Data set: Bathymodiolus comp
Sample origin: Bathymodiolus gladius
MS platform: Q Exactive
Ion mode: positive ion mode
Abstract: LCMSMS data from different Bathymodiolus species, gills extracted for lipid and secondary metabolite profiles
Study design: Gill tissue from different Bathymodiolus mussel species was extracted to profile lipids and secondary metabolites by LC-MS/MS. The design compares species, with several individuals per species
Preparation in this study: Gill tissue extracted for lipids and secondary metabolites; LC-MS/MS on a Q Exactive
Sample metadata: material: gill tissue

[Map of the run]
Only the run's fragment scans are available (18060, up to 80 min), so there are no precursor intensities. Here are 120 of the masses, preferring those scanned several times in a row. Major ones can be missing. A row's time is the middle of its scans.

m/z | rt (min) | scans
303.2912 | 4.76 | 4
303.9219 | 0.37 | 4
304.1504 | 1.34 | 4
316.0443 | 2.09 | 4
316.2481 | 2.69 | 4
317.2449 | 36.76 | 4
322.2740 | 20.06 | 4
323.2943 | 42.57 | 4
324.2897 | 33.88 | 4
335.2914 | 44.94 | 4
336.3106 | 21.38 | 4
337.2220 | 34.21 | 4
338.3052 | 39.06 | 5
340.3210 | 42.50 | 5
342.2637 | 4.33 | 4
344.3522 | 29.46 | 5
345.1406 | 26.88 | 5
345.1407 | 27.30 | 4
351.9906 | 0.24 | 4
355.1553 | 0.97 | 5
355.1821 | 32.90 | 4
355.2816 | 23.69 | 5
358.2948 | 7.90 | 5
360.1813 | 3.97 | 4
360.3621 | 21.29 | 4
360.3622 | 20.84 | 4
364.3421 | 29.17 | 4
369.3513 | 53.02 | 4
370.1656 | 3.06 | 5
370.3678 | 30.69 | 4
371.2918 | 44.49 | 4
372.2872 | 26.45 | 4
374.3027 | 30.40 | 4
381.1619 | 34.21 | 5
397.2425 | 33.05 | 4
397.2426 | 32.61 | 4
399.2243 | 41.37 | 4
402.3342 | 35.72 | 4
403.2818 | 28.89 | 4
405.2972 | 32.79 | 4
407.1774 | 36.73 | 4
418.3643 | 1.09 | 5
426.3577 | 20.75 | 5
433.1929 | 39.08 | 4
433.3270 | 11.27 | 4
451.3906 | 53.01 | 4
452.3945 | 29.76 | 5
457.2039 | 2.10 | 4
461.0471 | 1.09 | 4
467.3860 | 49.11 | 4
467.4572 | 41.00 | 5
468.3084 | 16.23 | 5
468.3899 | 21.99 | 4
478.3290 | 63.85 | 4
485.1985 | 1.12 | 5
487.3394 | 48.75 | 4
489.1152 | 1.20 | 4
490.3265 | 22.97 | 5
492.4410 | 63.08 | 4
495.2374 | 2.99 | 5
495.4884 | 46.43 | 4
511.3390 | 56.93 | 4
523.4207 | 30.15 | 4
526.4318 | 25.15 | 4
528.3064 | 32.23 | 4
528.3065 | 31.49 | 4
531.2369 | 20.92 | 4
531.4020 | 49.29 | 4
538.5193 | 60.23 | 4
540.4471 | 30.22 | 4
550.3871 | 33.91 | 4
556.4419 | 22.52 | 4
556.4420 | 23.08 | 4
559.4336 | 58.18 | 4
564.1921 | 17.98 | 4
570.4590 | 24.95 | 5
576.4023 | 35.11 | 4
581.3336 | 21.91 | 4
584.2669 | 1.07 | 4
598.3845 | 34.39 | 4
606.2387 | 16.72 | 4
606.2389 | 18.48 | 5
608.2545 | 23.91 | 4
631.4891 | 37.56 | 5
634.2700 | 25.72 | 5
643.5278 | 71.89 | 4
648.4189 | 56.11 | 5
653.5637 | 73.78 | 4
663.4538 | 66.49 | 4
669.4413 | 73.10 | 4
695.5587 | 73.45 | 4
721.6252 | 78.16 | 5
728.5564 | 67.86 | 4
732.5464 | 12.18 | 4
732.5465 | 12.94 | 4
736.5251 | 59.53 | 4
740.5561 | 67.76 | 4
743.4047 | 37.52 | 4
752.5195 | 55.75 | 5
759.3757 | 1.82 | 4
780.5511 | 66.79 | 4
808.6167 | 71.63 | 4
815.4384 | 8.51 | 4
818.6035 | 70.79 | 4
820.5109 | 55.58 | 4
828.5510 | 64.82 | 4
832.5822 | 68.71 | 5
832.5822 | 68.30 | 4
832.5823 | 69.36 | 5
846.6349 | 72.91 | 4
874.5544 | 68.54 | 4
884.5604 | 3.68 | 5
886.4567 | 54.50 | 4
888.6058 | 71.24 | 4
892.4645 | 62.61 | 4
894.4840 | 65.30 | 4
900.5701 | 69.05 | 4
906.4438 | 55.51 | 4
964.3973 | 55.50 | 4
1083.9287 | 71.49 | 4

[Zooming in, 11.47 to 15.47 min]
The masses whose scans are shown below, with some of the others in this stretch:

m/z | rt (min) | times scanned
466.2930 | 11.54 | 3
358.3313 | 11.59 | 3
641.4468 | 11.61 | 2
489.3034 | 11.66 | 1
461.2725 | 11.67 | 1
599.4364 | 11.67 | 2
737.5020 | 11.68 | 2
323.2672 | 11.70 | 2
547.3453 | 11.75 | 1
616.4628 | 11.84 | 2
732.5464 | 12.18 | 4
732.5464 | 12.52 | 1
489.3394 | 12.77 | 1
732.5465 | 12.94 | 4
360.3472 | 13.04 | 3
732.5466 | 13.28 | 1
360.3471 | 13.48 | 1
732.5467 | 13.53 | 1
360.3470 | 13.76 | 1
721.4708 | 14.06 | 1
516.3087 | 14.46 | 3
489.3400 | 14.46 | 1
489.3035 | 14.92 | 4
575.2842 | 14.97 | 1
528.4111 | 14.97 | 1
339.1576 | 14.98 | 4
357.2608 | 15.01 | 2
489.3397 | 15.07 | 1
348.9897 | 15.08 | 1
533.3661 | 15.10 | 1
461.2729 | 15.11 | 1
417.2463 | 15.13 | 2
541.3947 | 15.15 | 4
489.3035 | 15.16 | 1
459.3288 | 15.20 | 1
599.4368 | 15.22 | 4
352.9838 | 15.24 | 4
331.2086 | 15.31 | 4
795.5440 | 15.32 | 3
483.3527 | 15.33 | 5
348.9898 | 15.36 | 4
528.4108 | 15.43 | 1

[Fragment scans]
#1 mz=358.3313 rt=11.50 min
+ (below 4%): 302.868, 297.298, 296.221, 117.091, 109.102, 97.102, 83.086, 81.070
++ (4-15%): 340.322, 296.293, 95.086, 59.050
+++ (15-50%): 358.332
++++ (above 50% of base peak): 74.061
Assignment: Ion formula C21H44NO3+; adduct and structure open. (p = 1.00).
Peak formulas, by exact mass: 59.050: C3H7O+; 74.061: C3H8NO+; 95.086: C7H11+; 340.322: C21H42NO2+ loss of H2O; 358.332: precursor

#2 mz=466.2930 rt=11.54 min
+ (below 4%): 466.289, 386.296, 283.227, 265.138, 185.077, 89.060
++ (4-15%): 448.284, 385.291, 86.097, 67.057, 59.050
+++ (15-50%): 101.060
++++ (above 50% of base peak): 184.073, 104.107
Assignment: Level 3: LPC 14:1 | C22H44NO7P | [M+H]+.
Peak formulas, by exact mass: 59.050: C3H7O+; 86.097: C5H12N+; 101.060: C5H9O2+; 104.107: C5H14NO+; 184.073: C5H15NO4P+; 448.284: C22H43NO6P+ loss of H2O; 466.289: precursor

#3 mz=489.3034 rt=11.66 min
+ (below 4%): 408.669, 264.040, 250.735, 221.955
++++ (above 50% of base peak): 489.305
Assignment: Ion formula C23H46NaO9+; adduct and structure open. This ion alone may not settle the call.

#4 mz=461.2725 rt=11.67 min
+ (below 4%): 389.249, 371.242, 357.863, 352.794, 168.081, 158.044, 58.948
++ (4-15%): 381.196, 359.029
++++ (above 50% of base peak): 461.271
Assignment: Tentative composition C21H42NaO9+. The call may need more than this one scan.

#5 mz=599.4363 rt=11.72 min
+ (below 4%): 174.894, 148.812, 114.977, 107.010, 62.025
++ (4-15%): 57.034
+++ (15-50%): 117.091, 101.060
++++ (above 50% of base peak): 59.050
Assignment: [M+H]+ of C30H62O11; a weak lead is CC(O)COC(C)COC(C)COC(C)COC(C)COCC(C)OCC(C)OCC(C)OCC(C)OCC(C)O or something close to it. (p = 0.52). Class: Organooxygen compounds.
Peak formulas, by exact mass: 57.034: C3H5O+; 59.050: C3H7O+; 101.060: C5H9O2+; 117.091: C6H13O2+

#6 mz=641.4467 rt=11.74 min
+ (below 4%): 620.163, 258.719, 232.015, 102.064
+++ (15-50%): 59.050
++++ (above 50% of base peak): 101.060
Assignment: Tentative composition C32H65O12+. (p = 0.68).
Peak formulas, by exact mass: 59.050: C3H7O+; 101.060: C5H9O2+
Structure candidates for C32H64O12 [M+H]+, most likely first: CCCCCCCCCOCCOCCOCCOCCOCCOCCOCCOCCOCCOCCOCC1CO1 (27%); something else (73%)

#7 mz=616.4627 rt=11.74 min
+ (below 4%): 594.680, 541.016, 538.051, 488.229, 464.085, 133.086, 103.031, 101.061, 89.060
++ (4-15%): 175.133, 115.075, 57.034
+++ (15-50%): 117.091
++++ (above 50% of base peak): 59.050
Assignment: [M+NH4]+ of C30H62O11; best candidate, uncertain: PPG (10), CC(O)COC(C)COC(C)COC(C)COC(C)COC(C)COC(C)COC(C)COC(C)COC(C)CO. (p = 0.57).
Peak formulas, by exact mass: 57.034: C3H5O+; 59.050: C3H7O+; 115.075: C6H11O2+; 117.091: C6H13O2+; 175.133: C9H19O3+
Structure candidates for C30H62O11 [M+NH4]+, most likely first: PPG (10), CC(O)COC(C)COC(C)COC(C)COC(C)COC(C)COC(C)COC(C)COC(C)COC(C)CO (57%); CC(O)COC(C)COC(C)COC(C)COC(C)COCC(C)OCC(C)OCC(C)OCC(C)OCC(C)O (6%); something else (37%)

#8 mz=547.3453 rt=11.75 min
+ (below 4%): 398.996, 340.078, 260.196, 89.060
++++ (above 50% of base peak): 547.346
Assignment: Ion formula C26H52NaO10+; adduct and structure open. This ion alone may not settle the call.

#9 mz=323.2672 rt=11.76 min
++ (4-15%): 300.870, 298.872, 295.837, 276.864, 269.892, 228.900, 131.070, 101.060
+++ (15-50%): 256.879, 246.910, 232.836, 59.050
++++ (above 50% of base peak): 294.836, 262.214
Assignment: Ion formula C17H36N2NaO2+; adduct and structure open. This ion alone may not settle the call. Some main peaks are unassigned, so the spectrum may be mixed.

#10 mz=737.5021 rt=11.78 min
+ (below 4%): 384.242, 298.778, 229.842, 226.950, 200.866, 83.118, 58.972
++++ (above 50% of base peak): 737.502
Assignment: Ion formula C36H74NaO13+; adduct and structure open. This ion alone may not settle the call.

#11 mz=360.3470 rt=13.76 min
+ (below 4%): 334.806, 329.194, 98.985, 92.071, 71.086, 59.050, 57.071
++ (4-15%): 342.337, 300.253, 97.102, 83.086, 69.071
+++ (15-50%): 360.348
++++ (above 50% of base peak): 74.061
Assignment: Likely formula C21H45NO3 ([M+H]+, ion C21H46NO3+). (p = 0.90).
Peak formulas, by exact mass: 69.071: C5H9+; 74.061: C3H8NO+; 83.086: C6H11+; 97.102: C7H13+; 342.337: C21H44NO2+ loss of H2O; 360.348: precursor

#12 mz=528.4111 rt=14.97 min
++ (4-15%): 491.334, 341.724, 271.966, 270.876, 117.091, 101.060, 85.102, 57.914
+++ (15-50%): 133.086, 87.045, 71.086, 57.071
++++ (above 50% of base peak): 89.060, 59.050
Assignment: [M+NH4]+ of C26H54O9; a weak lead is CCCCCCCCCCOCCOCCOCCOCCOCCOCCOCCOCCO or something close to it. (p = 0.66).
Peak formulas, by exact mass: 57.071: C4H9+; 59.050: C3H7O+; 71.086: C5H11+; 85.102: C6H13+; 87.045: C4H7O2+; 89.060: C4H9O2+; 101.060: C5H9O2+; 117.091: C6H13O2+; 133.086: C6H13O3+

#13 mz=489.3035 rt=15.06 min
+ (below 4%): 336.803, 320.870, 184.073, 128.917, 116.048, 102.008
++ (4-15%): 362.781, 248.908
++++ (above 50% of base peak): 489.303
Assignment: Ion formula C23H46NaO9+; adduct and structure open. This ion alone may not settle the call.

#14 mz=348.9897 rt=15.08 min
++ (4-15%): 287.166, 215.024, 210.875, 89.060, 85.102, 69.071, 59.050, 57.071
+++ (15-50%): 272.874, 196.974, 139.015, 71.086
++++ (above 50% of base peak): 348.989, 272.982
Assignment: Ion formula C9H18Cl3NaO4P+; adduct and structure open.

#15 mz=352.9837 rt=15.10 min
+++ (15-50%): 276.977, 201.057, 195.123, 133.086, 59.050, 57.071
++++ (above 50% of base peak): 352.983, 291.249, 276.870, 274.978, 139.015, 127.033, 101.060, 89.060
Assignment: Low-mass fragments fit 133.086 C6H13O3+, 101.060 C5H9O2+, 89.060 C4H9O2+, 59.050 C3H7O+, 57.071 C4H9+. Commonly read as 133.086 (polyethylene glycol unit), 89.060 (polyethylene glycol unit), though other structures fit. No formula scored well. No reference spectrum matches.

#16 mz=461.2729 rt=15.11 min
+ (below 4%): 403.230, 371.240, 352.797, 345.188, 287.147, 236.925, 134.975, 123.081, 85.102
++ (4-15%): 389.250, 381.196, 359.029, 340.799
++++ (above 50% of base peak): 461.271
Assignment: Likely siloxane background ion. A better scan would help confirm this. (p = 0.93)

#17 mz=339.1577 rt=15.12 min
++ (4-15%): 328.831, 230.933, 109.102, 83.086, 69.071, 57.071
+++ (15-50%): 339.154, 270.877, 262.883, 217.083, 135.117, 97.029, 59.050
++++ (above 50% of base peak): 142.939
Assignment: Low-mass fragments fit 135.117 C10H15+, 109.102 C8H13+, 97.029 C5H5O2+, 83.086 C6H11+. No formula scored well. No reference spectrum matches.

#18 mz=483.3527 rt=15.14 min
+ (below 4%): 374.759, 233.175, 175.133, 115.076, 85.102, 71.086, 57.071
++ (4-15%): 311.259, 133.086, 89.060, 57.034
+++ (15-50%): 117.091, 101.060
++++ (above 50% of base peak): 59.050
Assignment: [M+H]+ of C24H50O9; best candidate, uncertain: PPG (8), CC(O)COC(C)COC(C)COC(C)COC(C)COC(C)COC(C)COC(C)CO. (p = 0.58). Class: Organooxygen compounds.
Peak formulas, by exact mass: 57.034: C3H5O+; 59.050: C3H7O+; 89.060: C4H9O2+; 101.060: C5H9O2+; 117.091: C6H13O2+; 133.086: C6H13O3+
Structure candidates for C24H50O9 [M+H]+, most likely first: PPG (8), CC(O)COC(C)COC(C)COC(C)COC(C)COC(C)COC(C)COC(C)CO (58%); something else (42%)

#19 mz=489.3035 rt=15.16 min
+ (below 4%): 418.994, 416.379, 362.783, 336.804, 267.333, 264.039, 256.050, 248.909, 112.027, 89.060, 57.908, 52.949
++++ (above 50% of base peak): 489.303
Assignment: Ion formula C23H46NaO9+; adduct and structure open. This ion alone may not settle the call.

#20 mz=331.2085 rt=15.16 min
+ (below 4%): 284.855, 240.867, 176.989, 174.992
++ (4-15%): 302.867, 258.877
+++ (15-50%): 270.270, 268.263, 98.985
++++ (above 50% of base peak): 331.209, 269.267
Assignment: Tentative composition C15H32NaO6+. This ion alone may not settle the call. Some main peaks are unassigned, so the spectrum may be mixed.

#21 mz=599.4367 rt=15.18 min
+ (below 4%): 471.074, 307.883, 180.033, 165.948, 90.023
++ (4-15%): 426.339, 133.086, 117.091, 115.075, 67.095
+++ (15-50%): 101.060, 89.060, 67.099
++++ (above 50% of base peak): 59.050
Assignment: [M+H]+ of C30H62O11; a weak lead is CC(O)COC(C)COC(C)COC(C)COC(C)COCC(C)OCC(C)OCC(C)OCC(C)OCC(C)O or something close to it. (p = 0.52). Class: Organooxygen compounds.
Peak formulas, by exact mass: 59.050: C3H7O+; 89.060: C4H9O2+; 101.060: C5H9O2+; 115.075: C6H11O2+; 117.091: C6H13O2+; 133.086: C6H13O3+

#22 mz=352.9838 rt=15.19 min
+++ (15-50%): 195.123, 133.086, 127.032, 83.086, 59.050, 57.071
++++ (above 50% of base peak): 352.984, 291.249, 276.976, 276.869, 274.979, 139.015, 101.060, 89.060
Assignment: Low-mass fragments fit 133.086 C6H13O3+, 101.060 C5H9O2+, 89.060 C4H9O2+, 83.086 C6H11+. Commonly read as 133.086 (polyethylene glycol unit), 89.060 (polyethylene glycol unit), though other structures fit. No formula scored well. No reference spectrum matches.

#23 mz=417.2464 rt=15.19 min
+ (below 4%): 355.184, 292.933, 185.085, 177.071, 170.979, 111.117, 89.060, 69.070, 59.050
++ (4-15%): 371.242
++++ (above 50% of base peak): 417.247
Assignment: Tentative composition C19H38NaO8+. A better scan would help confirm this. (p = 0.69).
Peak formulas, by exact mass: 59.050: C3H7O+; 69.070: C5H9+; 89.060: C4H9O2+; 111.117: C8H15+; 371.242: C18H36NaO6+ loss of CH2O2; 417.247: precursor

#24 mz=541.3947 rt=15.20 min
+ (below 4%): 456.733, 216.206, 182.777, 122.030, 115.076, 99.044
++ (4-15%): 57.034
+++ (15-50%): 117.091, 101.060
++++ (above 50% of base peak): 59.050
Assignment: [M+H]+ of C27H56O10, probably PPG (9), CC(O)COC(C)COC(C)COC(C)COC(C)COC(C)COC(C)COC(C)COC(C)CO. (p = 0.71). Class: Organooxygen compounds.
Peak formulas, by exact mass: 57.034: C3H5O+; 59.050: C3H7O+; 101.060: C5H9O2+; 117.091: C6H13O2+
Structure candidates for C27H56O10 [M+H]+, most likely first: PPG (9), CC(O)COC(C)COC(C)COC(C)COC(C)COC(C)COC(C)COC(C)COC(C)CO (71%); something else (29%)

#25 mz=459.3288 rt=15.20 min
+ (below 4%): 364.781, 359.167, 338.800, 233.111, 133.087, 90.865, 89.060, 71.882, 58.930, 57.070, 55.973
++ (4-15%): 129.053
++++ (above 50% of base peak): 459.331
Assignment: Tentative composition C23H48NaO7+.

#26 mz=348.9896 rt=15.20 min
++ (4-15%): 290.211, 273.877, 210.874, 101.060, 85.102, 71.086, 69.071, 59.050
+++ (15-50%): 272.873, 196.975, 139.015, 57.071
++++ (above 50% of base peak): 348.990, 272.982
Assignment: Likely Tris(1-chloro-2-propyl)phosphate, CC(CCl)OP(=O)(OC(C)CCl)OC(C)CCl or a close isomer (C9H18Cl3O4P, [M+Na]+). (p = 0.81). Class: Organic phosphoric acids and derivatives.
Peak formulas, by exact mass: 57.071: C4H9+; 59.050: C3H7O+; 69.071: C5H9+; 71.086: C5H11+; 85.102: C6H13+; 272.982: C6H13Cl2NaO4P+ loss of C3H5Cl; 348.990: precursor
Structure candidates for C9H18Cl3O4P [M+Na]+, most likely first: Tris(1-chloro-2-propyl)phosphate, CC(CCl)OP(=O)(OC(C)CCl)OC(C)CCl (47%); Tris(3-chloropropyl) phosphate, O=P(OCCCCl)(OCCCCl)OCCCCl (9%); Tris(2-chloropropyl) phosphate, CC(Cl)COP(=O)(OCC(C)Cl)OCC(C)Cl (6%); bis(1-chloropropan-2-yl) 2-chloropropyl phosphate, CC(Cl)COP(=O)(OC(C)CCl)OC(C)CCl (5%); something else (33%)

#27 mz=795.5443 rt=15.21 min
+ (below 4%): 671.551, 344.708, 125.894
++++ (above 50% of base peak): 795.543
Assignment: Tentative composition C39H80NaO14+. This ion alone may not settle the call.

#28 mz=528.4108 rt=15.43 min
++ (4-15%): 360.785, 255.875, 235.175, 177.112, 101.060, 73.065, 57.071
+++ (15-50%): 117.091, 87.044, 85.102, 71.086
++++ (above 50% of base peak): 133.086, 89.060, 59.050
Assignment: [M+NH4]+ of C26H54O9; a weak lead is CCCCCCCCCCOCCOCCOCCOCCOCCOCCOCCOCCO or something close to it. (p = 0.68). Class: Organooxygen compounds.
Peak formulas, by exact mass: 57.071: C4H9+; 59.050: C3H7O+; 71.086: C5H11+; 73.065: C4H9O+; 85.102: C6H13+; 87.044: C4H7O2+; 89.060: C4H9O2+; 101.060: C5H9O2+; 117.091: C6H13O2+; 133.086: C6H13O3+; 177.112: C8H17O4+

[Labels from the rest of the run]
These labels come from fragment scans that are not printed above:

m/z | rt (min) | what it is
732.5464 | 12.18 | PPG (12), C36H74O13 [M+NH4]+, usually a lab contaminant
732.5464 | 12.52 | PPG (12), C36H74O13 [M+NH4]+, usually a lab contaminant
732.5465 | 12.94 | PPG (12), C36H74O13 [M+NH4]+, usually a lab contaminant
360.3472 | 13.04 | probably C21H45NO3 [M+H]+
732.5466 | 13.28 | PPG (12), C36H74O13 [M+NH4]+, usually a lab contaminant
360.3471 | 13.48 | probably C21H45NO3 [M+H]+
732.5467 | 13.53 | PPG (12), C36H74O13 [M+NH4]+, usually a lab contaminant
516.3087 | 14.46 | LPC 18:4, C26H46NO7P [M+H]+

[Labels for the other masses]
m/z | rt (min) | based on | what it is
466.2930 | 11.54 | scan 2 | LPC 14:1, C22H44NO7P [M+H]+
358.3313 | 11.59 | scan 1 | C21H44NO3+
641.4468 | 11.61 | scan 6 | tentatively C32H65O12+
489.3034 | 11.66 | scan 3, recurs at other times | probably C23H46NaO9+ (perhaps background, or a peak's tail)
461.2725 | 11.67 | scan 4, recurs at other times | tentatively C21H42NaO9+ (perhaps background, or a peak's tail)
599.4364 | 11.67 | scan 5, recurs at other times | tentatively CC(O)COC(C)COC(C)COC(C)COC(C)COCC(C)OCC(C)OCC(C)OCC(C)OCC(C)O or an isomer, C30H62O11 [M+H]+, usually a lab contaminant (perhaps background, or a peak's tail)
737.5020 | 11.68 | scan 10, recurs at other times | probably C36H74NaO13+ (perhaps background, or a peak's tail)
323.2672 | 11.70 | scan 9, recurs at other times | probably C17H36N2NaO2+ (the spectrum may be mixed) (perhaps background, or a peak's tail)
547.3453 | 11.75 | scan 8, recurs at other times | probably C26H52NaO10+ (perhaps background, or a peak's tail)
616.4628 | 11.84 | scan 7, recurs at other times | tentatively PPG (10), C30H62O11 [M+NH4]+, usually a lab contaminant (perhaps background, or a peak's tail)
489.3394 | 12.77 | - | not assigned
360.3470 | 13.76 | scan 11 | probably C21H45NO3 [M+H]+
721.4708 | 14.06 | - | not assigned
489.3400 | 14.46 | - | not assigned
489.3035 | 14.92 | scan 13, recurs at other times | probably C23H46NaO9+ (perhaps background, or a peak's tail)
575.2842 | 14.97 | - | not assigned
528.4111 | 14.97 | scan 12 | tentatively CCCCCCCCCCOCCOCCOCCOCCOCCOCCOCCOCCO or an isomer, C26H54O9 [M+NH4]+, usually a lab contaminant
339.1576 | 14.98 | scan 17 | not assigned
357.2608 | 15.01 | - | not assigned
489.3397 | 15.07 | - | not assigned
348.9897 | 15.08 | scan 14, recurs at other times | probably C9H18Cl3NaO4P+ (perhaps background, or a peak's tail)
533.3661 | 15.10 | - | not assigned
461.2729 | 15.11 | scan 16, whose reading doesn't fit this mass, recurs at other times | not assigned (perhaps background, or a peak's tail)
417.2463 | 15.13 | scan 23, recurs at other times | tentatively C19H38NaO8+ (perhaps background, or a peak's tail)
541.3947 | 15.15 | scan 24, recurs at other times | likely PPG (9), C27H56O10 [M+H]+, usually a lab contaminant (perhaps background, or a peak's tail)
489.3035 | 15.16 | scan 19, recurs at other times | probably C23H46NaO9+ (perhaps background, or a peak's tail)
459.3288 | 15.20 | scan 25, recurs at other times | tentatively C23H48NaO7+ (perhaps background, or a peak's tail)
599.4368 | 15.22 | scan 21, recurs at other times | tentatively CC(O)COC(C)COC(C)COC(C)COC(C)COCC(C)OCC(C)OCC(C)OCC(C)OCC(C)O or an isomer, C30H62O11 [M+H]+, usually a lab contaminant (perhaps background, or a peak's tail)
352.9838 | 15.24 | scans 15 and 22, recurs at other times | not assigned (perhaps background, or a peak's tail)
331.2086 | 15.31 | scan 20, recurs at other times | tentatively C15H32NaO6+ (the spectrum may be mixed) (perhaps background, or a peak's tail)
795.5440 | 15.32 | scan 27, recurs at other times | tentatively C39H80NaO14+ (perhaps background, or a peak's tail)
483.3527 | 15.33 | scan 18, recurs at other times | tentatively PPG (8), C24H50O9 [M+H]+, usually a lab contaminant (perhaps background, or a peak's tail)
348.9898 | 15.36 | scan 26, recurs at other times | likely Tris(1-chloro-2-propyl)phosphate or an isomer, C9H18Cl3O4P [M+Na]+, usually a lab contaminant (perhaps background, or a peak's tail)
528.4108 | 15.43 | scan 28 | tentatively CCCCCCCCCCOCCOCCOCCOCCOCCOCCOCCOCCO or an isomer, C26H54O9 [M+NH4]+, usually a lab contaminant